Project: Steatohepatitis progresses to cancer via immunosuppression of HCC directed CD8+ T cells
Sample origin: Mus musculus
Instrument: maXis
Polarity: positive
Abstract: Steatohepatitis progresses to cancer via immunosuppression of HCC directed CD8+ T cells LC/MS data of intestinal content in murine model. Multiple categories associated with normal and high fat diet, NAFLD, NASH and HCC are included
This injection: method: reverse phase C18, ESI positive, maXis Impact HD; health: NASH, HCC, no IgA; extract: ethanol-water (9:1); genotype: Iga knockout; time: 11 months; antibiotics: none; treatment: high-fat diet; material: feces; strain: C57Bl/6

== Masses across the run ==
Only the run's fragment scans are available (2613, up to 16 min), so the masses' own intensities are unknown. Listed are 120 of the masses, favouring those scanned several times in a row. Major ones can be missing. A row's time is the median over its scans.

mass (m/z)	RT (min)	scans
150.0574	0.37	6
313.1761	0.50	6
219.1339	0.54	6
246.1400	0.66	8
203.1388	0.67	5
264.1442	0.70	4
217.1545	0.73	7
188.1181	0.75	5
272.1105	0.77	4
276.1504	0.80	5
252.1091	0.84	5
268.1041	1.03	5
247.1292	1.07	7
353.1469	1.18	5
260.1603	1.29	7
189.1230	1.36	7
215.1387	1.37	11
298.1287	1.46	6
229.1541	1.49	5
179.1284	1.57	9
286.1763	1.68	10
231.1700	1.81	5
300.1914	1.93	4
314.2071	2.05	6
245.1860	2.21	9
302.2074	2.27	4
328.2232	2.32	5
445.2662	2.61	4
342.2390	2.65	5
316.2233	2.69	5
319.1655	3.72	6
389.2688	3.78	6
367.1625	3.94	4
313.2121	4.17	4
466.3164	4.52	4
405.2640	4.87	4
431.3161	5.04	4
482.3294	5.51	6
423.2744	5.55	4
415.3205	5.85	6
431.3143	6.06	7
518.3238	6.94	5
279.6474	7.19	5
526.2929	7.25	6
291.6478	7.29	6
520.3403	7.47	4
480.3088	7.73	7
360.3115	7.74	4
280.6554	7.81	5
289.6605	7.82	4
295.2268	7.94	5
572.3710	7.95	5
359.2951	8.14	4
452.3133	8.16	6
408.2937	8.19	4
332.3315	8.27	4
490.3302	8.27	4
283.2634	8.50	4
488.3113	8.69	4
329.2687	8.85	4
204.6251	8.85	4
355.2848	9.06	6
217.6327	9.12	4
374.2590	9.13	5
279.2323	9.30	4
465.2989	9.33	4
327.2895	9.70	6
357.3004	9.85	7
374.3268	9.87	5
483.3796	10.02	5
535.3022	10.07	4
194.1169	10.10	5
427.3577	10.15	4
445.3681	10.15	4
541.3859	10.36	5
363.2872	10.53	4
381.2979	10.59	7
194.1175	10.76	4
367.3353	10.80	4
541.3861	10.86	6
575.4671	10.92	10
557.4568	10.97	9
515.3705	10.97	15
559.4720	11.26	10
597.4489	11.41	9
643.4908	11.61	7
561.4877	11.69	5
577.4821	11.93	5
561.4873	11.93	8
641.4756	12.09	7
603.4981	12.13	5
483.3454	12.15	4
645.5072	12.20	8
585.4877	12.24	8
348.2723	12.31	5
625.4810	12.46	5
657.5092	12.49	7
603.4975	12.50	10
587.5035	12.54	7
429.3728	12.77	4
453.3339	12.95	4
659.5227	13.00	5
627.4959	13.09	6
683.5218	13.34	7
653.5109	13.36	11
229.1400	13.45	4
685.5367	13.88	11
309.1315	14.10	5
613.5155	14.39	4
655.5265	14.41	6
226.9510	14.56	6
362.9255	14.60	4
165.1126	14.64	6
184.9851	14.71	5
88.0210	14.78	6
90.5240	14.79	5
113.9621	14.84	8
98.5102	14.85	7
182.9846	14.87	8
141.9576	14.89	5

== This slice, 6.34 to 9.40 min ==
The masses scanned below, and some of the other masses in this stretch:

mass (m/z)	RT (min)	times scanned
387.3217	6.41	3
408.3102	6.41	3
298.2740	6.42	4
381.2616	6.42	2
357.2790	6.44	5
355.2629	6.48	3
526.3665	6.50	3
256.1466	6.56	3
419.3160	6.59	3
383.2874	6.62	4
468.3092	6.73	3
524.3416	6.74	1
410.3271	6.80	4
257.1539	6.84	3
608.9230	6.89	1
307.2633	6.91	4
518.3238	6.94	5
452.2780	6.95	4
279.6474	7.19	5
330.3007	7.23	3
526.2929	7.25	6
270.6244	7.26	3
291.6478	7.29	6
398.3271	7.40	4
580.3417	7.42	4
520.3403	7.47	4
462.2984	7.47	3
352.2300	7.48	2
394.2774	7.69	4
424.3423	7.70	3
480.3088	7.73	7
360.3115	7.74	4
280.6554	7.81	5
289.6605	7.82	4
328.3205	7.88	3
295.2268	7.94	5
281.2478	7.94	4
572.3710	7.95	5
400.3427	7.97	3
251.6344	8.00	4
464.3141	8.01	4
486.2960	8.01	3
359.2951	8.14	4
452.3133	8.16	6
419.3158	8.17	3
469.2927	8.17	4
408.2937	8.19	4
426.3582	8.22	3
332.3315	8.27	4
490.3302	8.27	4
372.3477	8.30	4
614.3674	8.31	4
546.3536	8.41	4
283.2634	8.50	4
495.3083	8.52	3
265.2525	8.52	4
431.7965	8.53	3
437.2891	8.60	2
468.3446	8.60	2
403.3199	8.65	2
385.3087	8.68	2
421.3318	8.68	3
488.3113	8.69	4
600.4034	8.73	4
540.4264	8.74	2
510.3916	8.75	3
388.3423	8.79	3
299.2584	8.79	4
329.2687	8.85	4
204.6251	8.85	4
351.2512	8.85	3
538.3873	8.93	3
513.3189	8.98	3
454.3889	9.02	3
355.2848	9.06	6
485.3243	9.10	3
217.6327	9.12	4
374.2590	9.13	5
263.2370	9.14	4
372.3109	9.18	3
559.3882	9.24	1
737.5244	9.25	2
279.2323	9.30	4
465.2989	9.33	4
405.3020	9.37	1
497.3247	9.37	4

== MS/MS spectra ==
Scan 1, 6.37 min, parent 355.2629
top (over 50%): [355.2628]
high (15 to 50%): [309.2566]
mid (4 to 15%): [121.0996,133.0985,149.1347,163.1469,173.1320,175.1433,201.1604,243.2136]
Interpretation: The ion is C24H35O2+.

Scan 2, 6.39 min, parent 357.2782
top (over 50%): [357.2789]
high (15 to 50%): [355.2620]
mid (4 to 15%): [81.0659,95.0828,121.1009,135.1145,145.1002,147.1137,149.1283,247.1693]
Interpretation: The ion is C24H37O2+.

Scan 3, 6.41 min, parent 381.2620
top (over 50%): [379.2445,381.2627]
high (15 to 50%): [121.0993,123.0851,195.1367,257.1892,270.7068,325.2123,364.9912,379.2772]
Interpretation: Best ion formula, uncertain: C22H37O5+. A better scan would help confirm this. Much of the strong signal is not assigned to this ion.

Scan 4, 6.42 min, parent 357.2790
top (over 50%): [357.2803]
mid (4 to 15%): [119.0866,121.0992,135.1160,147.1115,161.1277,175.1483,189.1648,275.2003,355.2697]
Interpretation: Small ions: 147.1115 C6H15N2O2+, 135.1160 C10H15+.

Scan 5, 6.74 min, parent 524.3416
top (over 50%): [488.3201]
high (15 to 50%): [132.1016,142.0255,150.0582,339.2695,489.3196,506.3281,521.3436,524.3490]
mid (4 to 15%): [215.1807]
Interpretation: The ion is C29H50NO5S+. Confidence 0.95. Class: Steroids and steroid derivatives.
Structure candidates for C29H49NO5S [M+H]+, most likely first: 0.09 Met-CDCA, CSCCC(NC(=O)CCC(C)C1CCC2C3C(O)CC4CC(O)CCC4(C)C3CCC12C)C(=O)O; 0.06 Met-DCA, CSCCC(NC(=O)CCC(C)C1CCC2C3CCC4CC(O)CCC4(C)C3CC(O)C12C)C(=O)O; 0.85 none of these
Peak assignments: 132.1016 C6H14NO2+; 142.0255 C6H6O4+•; 150.0582 C5H12NO2S+; 215.1807 C13H27S+; 339.2695 C21H39OS+ (C8H11NO4 lost); 506.3281 C29H48NO4S+ (H2O lost)

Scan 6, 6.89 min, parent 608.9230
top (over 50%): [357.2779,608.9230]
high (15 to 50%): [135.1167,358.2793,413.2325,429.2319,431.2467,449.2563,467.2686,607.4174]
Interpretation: Small ions: 135.1167 C10H15+.

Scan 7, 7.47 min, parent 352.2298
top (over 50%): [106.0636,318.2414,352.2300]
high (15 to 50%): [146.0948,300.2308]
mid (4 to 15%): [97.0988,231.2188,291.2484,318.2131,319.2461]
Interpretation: Precursor loses H2S to 318.2414. Small ions: 146.0948 C10H12N+.

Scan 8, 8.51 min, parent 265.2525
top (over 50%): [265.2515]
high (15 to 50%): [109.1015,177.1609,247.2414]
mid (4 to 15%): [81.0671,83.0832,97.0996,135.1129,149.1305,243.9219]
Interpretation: The ion is C18H33O+.

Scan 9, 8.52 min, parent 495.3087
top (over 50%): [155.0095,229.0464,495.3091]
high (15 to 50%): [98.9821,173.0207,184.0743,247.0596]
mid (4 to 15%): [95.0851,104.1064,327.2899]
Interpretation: Small ions: 104.1064 C5H14NO+, 95.0851 C7H11+.

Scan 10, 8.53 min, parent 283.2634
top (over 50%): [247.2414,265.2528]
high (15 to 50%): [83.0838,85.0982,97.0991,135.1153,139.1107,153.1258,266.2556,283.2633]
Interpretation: The ion is C18H35O2+. A better scan would help confirm this.

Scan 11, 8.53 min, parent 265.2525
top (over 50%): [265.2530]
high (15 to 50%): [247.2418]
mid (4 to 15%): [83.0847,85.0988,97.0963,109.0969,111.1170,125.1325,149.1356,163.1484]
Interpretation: Small ions: 125.1325 C9H17+, 111.1170 C8H15+, 83.0847 C6H11+.

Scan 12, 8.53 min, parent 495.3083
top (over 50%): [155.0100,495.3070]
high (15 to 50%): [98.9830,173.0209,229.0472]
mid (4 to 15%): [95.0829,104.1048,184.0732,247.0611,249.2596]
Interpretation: Best ion formula, uncertain: C24H48O8P+. A better scan would help confirm this. Confidence 0.72.
Peak assignments: 98.9830 H4O4P+; 155.0100 C3H8O5P+; 173.0209 C3H10O6P+; 495.3070 C24H48O8P+ (precursor)

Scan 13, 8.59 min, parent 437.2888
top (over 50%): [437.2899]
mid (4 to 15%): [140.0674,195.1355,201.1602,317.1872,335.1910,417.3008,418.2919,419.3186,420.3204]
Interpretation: Unknown.

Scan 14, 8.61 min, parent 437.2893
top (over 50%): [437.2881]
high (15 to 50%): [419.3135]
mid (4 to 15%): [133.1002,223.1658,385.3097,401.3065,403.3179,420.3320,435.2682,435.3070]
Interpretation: Small ions: 133.1002 C10H13+.

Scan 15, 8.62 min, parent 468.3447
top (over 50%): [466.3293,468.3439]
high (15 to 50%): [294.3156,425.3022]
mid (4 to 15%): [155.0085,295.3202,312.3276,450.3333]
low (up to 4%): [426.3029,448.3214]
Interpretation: The ion is C23H51NO6P+. A better scan would help confirm this.

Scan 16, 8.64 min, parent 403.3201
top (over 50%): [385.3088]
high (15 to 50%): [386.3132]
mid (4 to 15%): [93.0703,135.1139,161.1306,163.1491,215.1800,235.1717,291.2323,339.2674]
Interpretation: The ion is C26H43O3+. A better scan would help confirm this. Confidence 0.96.
Peak assignments: 93.0703 C7H9+; 161.1306 C12H17+; 339.2674 C24H35O+; 385.3088 C26H41O2+ (H2O lost)

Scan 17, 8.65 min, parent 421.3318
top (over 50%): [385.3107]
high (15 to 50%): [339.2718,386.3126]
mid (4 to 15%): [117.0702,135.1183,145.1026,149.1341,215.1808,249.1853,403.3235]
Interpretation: The ion is C26H45O4+. A better scan would help confirm this.

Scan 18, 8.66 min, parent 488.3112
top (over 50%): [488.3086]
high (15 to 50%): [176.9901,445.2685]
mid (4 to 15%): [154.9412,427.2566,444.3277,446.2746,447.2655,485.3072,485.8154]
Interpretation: Likely the lipid LPE O-18:1 (C23H48NO6P, [M+Na]+). Confidence 0.75.
Peak assignments: 427.2566 C21H41NaO5P+ (C2H7NO lost); 445.2685 C21H43NaO6P+ (C2H5N lost); 488.3086 C23H48NNaO6P+ (precursor)

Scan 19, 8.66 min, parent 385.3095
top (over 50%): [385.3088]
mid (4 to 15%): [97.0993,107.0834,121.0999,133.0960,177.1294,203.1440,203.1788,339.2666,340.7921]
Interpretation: Best ion formula, uncertain: C26H41O2+.

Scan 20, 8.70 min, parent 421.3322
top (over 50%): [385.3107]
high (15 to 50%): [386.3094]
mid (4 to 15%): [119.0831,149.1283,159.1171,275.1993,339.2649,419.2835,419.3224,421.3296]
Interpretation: The ion is C26H45O4+.

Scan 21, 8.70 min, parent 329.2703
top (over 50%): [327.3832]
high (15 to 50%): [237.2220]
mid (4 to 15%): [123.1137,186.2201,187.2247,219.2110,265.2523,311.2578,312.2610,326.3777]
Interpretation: The ion is C19H37O4+. A better scan would help confirm this. Much of the strong signal is not assigned to this ion.

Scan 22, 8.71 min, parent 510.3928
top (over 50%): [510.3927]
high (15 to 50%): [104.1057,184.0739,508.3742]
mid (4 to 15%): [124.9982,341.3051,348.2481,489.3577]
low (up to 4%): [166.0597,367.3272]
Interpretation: Small ions: 104.1057 C5H14NO+. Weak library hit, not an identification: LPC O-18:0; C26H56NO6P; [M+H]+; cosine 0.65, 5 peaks.

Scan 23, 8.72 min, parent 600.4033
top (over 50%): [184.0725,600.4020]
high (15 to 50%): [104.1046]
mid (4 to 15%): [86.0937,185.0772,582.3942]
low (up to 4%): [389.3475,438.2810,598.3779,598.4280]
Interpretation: Likely the lipid LPC 24:4 (C32H58NO7P, [M+H]+). Confidence 0.80.
Peak assignments: 184.0725 C5H15NO4P+; 600.4020 C32H59NO7P+ (precursor)

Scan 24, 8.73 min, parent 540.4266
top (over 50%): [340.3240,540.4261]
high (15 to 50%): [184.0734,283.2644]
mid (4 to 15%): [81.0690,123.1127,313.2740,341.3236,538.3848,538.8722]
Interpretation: Best ion formula, uncertain: C31H58NO6+. A better scan would help confirm this.

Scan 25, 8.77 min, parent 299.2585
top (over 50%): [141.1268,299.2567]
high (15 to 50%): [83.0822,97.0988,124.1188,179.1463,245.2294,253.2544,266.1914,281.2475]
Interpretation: The ion is C18H35O3+.

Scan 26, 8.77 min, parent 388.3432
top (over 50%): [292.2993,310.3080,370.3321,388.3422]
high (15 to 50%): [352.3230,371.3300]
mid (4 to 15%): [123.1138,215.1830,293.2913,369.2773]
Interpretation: Best ion formula, uncertain: C22H46NO4+.

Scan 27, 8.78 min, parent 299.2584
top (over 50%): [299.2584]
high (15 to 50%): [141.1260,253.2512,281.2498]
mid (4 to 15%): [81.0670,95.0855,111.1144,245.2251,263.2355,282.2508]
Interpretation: Precursor loses 2 H2O to 263.2355, CH2O2 to 253.2512, 3 H2O to 245.2251. Small ions: 95.0855 C7H11+.

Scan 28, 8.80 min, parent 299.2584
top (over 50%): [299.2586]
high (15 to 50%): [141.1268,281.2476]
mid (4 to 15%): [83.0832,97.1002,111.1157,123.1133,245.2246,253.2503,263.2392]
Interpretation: Precursor loses CH2O2 to 253.2503, 3 H2O to 245.2246. Small ions: 141.1268 C9H17O+, 111.1157 C8H15+, 97.1002 C7H13+.

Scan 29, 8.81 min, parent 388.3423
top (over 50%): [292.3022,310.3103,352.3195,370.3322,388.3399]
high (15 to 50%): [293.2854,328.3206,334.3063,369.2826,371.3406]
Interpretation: The ion is C22H46NO4+.

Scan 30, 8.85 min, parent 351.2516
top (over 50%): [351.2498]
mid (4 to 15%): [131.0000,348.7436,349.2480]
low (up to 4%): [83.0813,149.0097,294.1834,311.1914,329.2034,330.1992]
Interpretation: Best ion formula, uncertain: C19H36NaO4+. This ion alone may not settle the call.

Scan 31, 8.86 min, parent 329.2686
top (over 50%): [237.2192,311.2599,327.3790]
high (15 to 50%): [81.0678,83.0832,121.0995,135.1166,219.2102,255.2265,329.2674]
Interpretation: The ion is C19H37O4+. A better scan would help confirm this.

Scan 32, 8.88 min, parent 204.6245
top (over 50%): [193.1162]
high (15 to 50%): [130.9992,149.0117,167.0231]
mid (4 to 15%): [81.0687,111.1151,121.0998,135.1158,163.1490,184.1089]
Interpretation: No confident match or formula.

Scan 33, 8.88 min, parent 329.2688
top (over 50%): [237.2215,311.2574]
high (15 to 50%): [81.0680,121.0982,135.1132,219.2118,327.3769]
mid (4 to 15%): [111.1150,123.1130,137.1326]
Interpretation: The ion is C19H37O4+. A better scan would help confirm this.

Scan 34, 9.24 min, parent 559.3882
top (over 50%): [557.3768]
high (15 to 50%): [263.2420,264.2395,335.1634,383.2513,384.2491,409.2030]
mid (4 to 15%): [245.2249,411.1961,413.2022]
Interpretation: Unknown.

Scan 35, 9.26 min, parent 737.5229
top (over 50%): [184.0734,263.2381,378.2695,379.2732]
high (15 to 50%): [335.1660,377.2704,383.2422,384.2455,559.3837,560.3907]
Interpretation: Best ion formula, uncertain: C41H74N2O7P+.

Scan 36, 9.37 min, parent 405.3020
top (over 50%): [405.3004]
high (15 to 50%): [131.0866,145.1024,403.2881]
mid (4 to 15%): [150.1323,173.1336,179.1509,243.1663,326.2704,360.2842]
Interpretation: No annotation.

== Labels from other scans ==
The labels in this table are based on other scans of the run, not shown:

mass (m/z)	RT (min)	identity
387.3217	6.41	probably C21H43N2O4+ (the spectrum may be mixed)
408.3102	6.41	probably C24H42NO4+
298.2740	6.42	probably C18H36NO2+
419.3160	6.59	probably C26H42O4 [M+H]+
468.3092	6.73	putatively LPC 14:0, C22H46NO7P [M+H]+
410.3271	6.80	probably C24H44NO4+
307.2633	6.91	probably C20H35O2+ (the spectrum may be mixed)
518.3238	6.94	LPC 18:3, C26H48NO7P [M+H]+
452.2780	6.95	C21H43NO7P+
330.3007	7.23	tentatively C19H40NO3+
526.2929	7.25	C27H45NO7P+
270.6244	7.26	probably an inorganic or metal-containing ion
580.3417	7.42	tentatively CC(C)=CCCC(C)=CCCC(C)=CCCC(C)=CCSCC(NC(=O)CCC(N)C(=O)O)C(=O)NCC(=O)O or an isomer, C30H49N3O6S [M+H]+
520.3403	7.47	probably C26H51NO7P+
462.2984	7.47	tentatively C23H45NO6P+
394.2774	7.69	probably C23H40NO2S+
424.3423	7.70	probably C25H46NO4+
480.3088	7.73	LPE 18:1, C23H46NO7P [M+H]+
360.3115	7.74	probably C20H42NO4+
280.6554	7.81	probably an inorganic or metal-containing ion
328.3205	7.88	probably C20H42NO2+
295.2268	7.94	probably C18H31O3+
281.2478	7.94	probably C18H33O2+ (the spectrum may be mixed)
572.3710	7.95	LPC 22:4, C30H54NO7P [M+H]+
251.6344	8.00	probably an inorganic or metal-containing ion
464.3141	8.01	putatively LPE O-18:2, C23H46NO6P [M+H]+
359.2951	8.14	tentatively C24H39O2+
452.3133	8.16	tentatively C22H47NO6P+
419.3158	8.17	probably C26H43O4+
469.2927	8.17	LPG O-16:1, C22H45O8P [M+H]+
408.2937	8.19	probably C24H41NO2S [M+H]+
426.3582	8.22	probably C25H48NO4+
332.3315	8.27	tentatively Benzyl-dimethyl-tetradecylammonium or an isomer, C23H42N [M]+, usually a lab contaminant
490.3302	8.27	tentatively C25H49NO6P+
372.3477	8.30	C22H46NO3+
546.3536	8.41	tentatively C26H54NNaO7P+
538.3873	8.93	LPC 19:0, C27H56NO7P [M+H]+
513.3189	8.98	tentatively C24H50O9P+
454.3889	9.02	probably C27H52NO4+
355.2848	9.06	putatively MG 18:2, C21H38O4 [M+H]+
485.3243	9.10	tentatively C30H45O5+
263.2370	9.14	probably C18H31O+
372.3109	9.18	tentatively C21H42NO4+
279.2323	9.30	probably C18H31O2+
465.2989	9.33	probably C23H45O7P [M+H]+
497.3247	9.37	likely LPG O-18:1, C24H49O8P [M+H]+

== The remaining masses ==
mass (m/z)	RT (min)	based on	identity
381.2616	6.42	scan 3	tentatively C22H37O5+ (the spectrum may be mixed)
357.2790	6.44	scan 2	probably C24H37O2+
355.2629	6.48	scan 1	probably C24H35O2+
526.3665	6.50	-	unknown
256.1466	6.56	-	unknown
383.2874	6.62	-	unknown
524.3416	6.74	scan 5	C29H50NO5S+
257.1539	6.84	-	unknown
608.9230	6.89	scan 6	unknown
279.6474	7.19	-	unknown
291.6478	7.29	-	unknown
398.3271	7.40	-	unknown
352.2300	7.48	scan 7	unknown
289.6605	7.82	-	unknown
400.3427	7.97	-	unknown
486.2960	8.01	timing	probably [M+Na]+ of the molecule that gives 464.3141 (putatively LPE O-18:2)
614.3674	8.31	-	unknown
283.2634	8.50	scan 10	probably C18H35O2+
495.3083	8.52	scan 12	tentatively C24H48O8P+
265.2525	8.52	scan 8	probably C18H33O+
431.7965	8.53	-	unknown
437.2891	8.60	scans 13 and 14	unknown
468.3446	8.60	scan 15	probably C23H51NO6P+
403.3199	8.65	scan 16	probably C26H43O3+
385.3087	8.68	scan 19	tentatively C26H41O2+
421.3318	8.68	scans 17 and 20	probably C26H45O4+
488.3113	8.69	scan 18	likely LPE O-18:1, C23H48NO6P [M+Na]+
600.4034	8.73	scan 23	likely LPC 24:4, C32H58NO7P [M+H]+
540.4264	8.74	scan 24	tentatively C31H58NO6+
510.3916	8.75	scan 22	unknown
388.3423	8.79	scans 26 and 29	tentatively C22H46NO4+
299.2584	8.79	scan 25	probably C18H35O3+
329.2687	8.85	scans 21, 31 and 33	probably C19H37O4+ (the spectrum may be mixed)
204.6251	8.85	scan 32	unknown
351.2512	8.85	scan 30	tentatively C19H36NaO4+
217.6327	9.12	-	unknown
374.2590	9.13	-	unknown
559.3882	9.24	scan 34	unknown
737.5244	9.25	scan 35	tentatively C41H74N2O7P+
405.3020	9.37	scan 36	unknown

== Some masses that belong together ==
- At 8.01 min, 2 masses probably come from one molecule, putatively LPE O-18:2 (C23H46NO6P): 464.3141 [M+H]+ and 486.2960 [M+Na]+.